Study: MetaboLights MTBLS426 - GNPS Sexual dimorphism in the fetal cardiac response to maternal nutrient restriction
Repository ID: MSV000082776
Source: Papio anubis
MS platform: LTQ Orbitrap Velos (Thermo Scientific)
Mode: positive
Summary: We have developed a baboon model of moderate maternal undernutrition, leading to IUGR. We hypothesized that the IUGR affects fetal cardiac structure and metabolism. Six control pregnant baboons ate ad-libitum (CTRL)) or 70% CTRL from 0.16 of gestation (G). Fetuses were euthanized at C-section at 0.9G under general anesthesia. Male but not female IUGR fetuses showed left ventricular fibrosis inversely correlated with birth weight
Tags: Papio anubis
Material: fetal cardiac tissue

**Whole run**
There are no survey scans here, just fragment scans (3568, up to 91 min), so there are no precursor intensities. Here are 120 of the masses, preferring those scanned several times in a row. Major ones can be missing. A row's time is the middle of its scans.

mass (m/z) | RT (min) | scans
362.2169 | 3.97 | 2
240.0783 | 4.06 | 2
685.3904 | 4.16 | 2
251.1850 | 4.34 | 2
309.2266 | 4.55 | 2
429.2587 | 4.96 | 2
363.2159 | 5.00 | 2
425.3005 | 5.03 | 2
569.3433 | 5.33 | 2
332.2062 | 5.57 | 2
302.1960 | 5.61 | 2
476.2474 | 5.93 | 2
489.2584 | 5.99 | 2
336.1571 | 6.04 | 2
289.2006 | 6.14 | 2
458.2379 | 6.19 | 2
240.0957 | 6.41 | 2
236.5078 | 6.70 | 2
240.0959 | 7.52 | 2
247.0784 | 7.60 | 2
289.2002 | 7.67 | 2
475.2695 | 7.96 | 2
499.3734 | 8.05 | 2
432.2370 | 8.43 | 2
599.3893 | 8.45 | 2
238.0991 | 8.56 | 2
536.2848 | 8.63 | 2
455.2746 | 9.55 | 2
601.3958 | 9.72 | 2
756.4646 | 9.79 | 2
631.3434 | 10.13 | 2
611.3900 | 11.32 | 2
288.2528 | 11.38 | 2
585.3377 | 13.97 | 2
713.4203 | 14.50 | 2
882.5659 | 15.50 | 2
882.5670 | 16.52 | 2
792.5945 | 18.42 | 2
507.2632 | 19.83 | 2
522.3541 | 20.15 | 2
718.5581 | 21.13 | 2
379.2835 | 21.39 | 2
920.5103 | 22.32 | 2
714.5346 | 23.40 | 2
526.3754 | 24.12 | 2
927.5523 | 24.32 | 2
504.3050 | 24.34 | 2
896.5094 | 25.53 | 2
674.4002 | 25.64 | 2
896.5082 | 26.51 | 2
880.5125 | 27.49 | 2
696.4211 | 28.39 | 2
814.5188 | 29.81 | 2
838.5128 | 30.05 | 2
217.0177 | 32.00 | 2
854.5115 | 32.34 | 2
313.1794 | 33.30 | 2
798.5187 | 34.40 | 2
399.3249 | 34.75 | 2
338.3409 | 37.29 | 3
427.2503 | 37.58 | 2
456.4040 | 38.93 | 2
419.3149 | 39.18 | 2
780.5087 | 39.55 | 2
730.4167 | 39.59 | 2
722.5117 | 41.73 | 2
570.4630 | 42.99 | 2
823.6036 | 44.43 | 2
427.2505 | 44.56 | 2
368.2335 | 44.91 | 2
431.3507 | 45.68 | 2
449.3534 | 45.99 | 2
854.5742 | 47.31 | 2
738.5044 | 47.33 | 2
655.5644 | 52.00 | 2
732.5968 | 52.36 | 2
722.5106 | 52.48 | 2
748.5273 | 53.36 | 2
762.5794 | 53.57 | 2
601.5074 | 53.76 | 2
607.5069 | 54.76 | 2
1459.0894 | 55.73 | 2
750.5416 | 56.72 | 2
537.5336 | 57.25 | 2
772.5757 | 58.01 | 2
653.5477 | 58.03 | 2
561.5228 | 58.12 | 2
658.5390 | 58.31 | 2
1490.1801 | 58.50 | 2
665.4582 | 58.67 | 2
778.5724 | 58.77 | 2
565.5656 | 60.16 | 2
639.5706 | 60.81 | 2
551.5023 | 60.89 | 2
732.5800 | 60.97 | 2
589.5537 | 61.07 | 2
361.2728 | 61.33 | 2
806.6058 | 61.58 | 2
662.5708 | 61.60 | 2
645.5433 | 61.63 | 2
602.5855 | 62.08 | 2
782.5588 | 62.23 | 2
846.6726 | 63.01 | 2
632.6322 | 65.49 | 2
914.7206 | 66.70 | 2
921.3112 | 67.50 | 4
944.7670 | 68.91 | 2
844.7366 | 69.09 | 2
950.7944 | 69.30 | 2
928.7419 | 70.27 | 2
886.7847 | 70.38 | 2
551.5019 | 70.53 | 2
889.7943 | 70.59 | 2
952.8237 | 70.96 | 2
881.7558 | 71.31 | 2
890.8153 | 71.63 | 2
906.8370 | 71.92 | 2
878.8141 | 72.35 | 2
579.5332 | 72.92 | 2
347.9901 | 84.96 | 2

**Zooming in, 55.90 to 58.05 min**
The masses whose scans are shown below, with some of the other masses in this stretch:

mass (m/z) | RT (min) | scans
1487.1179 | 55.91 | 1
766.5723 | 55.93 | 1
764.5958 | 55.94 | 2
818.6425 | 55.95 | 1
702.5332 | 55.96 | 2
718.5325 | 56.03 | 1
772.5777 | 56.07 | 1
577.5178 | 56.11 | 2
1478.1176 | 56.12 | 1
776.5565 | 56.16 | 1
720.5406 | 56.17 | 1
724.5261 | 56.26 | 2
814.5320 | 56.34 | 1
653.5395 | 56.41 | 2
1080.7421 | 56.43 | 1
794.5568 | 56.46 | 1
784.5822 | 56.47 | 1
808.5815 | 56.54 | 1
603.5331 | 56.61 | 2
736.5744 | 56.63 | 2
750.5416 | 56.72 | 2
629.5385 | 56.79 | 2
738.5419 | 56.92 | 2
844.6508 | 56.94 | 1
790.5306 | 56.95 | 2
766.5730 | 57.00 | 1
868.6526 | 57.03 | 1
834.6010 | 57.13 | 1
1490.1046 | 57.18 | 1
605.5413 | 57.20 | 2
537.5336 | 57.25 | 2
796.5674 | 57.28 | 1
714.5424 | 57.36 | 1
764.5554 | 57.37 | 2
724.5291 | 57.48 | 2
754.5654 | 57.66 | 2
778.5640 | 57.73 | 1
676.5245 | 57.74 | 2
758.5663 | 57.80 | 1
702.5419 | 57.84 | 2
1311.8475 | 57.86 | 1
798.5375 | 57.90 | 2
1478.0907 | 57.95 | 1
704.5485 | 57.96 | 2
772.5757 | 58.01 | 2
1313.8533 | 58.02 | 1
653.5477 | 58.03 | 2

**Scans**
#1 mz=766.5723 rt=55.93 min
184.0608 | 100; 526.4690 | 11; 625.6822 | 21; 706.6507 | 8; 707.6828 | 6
Probably PC 36:3, C44H82NO8P, as [M+H-H2O]+.
Fragment ions:
- 184.0608: C8H10NO4+

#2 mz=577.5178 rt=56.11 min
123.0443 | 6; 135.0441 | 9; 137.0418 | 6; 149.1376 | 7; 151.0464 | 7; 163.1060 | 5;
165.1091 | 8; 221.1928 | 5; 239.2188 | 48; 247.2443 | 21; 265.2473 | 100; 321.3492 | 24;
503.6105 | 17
Tentative composition C37H69O4+. Much of the strong signal is not assigned to this ion.

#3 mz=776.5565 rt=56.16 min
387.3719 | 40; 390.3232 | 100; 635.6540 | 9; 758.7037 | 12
Ion formula C45H79NO7P+; adduct and structure open. This scan alone may not settle the call.

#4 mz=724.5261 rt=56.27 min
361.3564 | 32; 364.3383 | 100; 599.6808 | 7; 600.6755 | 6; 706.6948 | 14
Ion formula C41H75NO7P+; adduct and structure open. This scan alone may not settle the call. Much of the strong signal is not assigned to this ion.

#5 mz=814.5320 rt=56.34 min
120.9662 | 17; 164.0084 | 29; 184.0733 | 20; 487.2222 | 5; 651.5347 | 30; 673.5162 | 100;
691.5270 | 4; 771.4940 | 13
Tentative composition C45H78NNaO8P+.
Fragment ions:
- 164.0084: C2H8NNaO4P+
- 487.2222: C25H37NaO6P+
- 771.4940: C43H73NaO8P+ loss of C2H5N

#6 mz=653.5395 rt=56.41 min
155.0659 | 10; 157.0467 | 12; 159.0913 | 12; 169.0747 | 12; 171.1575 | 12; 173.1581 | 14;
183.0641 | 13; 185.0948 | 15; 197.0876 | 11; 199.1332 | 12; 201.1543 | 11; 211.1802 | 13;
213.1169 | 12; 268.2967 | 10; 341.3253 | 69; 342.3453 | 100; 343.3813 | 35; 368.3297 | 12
Fragments with one fitting formula: 159.0913 C10H11N2+.

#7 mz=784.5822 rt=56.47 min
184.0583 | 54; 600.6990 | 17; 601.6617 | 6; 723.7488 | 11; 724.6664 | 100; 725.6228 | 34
Tentative composition C44H83NO8P+. Much of the strong signal is not assigned to this ion.

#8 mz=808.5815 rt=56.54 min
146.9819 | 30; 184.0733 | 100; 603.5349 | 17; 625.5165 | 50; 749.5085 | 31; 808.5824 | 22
Tentative composition C44H84NNaO8P+. This scan alone may not settle the call.
Fragment ions:
- 146.9819: C2H5NaO4P+
- 603.5349: C39H71O4+
- 749.5085: C41H75NaO8P+ loss of C3H9N
- 808.5824: C44H84NNaO8P+ precursor

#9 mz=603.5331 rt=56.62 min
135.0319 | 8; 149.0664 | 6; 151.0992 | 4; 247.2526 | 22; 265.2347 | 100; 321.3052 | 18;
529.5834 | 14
Ion formula C39H71O4+; adduct and structure open. This scan alone may not settle the call. Much of the strong signal is not assigned to this ion.

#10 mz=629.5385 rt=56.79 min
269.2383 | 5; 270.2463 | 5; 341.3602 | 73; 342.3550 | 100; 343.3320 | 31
Tentative composition C41H71O4+. The selected precursor is its M+2 isotope peak.

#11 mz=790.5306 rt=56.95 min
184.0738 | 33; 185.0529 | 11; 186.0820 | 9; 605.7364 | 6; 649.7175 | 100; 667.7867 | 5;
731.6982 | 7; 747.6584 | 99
Tentative composition C43H78NNaO8P+. This scan alone may not settle the call. Much of the strong signal is not assigned to this ion.

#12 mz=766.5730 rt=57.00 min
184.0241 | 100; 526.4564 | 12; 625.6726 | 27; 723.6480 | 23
Tentative composition C44H81NO7P+.

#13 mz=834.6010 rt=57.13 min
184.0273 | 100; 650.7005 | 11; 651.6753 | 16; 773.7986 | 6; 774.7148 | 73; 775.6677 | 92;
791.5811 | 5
Tentative composition C48H85NO8P+. Much of the strong signal is not assigned to this ion.

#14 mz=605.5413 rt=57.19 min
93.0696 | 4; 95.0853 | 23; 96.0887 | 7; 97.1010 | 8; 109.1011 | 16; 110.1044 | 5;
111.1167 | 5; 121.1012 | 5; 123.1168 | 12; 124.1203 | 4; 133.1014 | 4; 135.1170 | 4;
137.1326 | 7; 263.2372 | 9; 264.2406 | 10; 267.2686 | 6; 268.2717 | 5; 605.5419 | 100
Fragments with one fitting formula: 137.1326 C10H17+, 135.1170 C10H15+, 133.1014 C10H13+, 123.1168 C9H15+, 121.1012 C9H13+, 111.1167 C8H15+, 109.1011 C8H13+, 97.1010 C7H13+, 95.0853 C7H11+, 93.0696 C7H9+. Ranked ion formulas (unconfirmed): C39H74O2P+, score 0.76. If right, neutral C39H73O2P, [M+H]+.

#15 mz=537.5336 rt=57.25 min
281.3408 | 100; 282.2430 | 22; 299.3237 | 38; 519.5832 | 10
Ion formula C34H69N2O2+; adduct and structure open. This scan alone may not settle the call. Much of the strong signal is not assigned to this ion.

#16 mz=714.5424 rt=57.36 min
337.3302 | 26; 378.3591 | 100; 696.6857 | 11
Ion formula C40H77NO7P+; adduct and structure open. This scan alone may not settle the call. Much of the strong signal is not assigned to this ion.

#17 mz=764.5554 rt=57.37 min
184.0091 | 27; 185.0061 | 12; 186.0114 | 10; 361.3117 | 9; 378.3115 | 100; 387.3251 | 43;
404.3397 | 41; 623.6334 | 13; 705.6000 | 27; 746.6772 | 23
Tentative composition C44H79NO7P+. This scan alone may not settle the call.
Fragment ions:
- 378.3115: C20H45NO3P+
- 387.3251: C26H43O2+

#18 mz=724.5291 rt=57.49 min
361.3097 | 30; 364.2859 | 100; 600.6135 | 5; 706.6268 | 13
Ion formula C41H75NO7P+; adduct and structure open. Likely class: Glycerophospholipids. This scan alone may not settle the call.
Fragment ions:
- 361.3097: C24H41O2+
- 364.2859: C22H38NO3+

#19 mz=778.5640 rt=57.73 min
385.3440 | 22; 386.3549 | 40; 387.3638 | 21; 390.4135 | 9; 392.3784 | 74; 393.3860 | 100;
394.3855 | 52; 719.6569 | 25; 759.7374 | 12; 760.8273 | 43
Tentative composition C45H79NO7P+. The selected precursor is its M+2 isotope peak.

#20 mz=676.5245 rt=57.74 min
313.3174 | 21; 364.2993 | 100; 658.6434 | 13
C37H75NO7P+; most likely C37H74NO7P as [M+H]+. No structure assigned. This scan alone may not settle the call.
Fragment ions:
- 364.2993: C26H38N+

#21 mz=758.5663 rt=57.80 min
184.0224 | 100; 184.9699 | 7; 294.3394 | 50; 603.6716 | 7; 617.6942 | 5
Ion formula C42H81NO8P+; adduct and structure open. This scan alone may not settle the call.

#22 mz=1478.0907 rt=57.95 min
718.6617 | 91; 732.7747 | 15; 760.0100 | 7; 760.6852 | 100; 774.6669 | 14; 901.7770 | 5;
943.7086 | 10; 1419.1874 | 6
Tentative composition C82H156N2NaO14P2+. This ion alone may not settle the call. Much of the strong signal is not assigned to this ion.

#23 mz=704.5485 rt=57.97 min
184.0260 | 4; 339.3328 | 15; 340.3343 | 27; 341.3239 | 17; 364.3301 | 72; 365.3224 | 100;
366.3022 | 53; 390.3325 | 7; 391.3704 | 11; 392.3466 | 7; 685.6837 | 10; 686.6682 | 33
Tentative composition C39H77NO7P+. The selected precursor is its M+2 isotope peak.

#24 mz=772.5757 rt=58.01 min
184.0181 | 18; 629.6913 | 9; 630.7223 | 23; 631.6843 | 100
Tentative composition C43H81NO8P+. The selected precursor is its M+2 isotope peak.

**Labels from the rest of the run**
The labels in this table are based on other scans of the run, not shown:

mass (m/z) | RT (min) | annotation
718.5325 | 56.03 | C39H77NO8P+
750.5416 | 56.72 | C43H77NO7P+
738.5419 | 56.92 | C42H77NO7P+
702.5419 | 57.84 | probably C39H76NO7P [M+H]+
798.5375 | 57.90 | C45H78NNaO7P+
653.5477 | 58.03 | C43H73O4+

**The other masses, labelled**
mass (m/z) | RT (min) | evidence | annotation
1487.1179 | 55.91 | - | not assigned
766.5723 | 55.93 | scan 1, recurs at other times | likely PC 36:3, C44H82NO8P [M+H-H2O]+ (perhaps background, or a peak's tail)
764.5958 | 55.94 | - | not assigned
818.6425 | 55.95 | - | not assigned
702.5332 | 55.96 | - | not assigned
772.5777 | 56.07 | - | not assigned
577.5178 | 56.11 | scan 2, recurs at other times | tentatively C37H69O4+ (the spectrum may be mixed) (perhaps background, or a peak's tail)
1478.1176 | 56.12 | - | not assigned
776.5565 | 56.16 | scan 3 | probably C45H79NO7P+
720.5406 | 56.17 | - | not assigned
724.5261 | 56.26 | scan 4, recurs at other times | probably C41H75NO7P+ (the spectrum may be mixed) (perhaps background, or a peak's tail)
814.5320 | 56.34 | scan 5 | tentatively C45H78NNaO8P+
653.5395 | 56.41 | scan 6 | not assigned
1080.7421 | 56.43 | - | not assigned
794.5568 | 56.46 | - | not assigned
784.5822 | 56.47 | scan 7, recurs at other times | tentatively C44H83NO8P+ (the spectrum may be mixed) (perhaps background, or a peak's tail)
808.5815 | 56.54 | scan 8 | tentatively C44H84NNaO8P+
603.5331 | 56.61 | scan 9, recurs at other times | probably C39H71O4+ (the spectrum may be mixed) (perhaps background, or a peak's tail)
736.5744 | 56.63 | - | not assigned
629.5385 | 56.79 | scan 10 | perhaps an isotope peak of C41H71O4+
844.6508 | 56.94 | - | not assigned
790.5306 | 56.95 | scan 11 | tentatively C43H78NNaO8P+ (the spectrum may be mixed)
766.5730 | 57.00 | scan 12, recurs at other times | tentatively C44H81NO7P+ (perhaps background, or a peak's tail)
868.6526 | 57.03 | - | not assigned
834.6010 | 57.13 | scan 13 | tentatively C48H85NO8P+ (the spectrum may be mixed)
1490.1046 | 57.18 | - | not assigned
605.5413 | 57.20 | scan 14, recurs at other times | not assigned (perhaps background, or a peak's tail)
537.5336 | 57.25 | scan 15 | probably C34H69N2O2+ (the spectrum may be mixed)
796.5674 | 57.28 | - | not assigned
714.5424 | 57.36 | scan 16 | probably C40H77NO7P+ (the spectrum may be mixed)
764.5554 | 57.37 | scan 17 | tentatively C44H79NO7P+
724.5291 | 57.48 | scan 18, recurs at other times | probably C41H75NO7P+ (perhaps background, or a peak's tail)
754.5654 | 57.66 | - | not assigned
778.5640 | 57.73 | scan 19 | perhaps an isotope peak of C45H79NO7P+
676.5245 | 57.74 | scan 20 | probably C37H74NO7P [M+H]+
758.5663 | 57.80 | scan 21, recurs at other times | probably C42H81NO8P+ (perhaps background, or a peak's tail)
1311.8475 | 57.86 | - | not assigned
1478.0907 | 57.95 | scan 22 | tentatively C82H156N2NaO14P2+ (the spectrum may be mixed)
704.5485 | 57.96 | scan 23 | perhaps an isotope peak of C39H77NO7P+
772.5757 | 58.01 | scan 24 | perhaps an isotope peak of C43H81NO8P+
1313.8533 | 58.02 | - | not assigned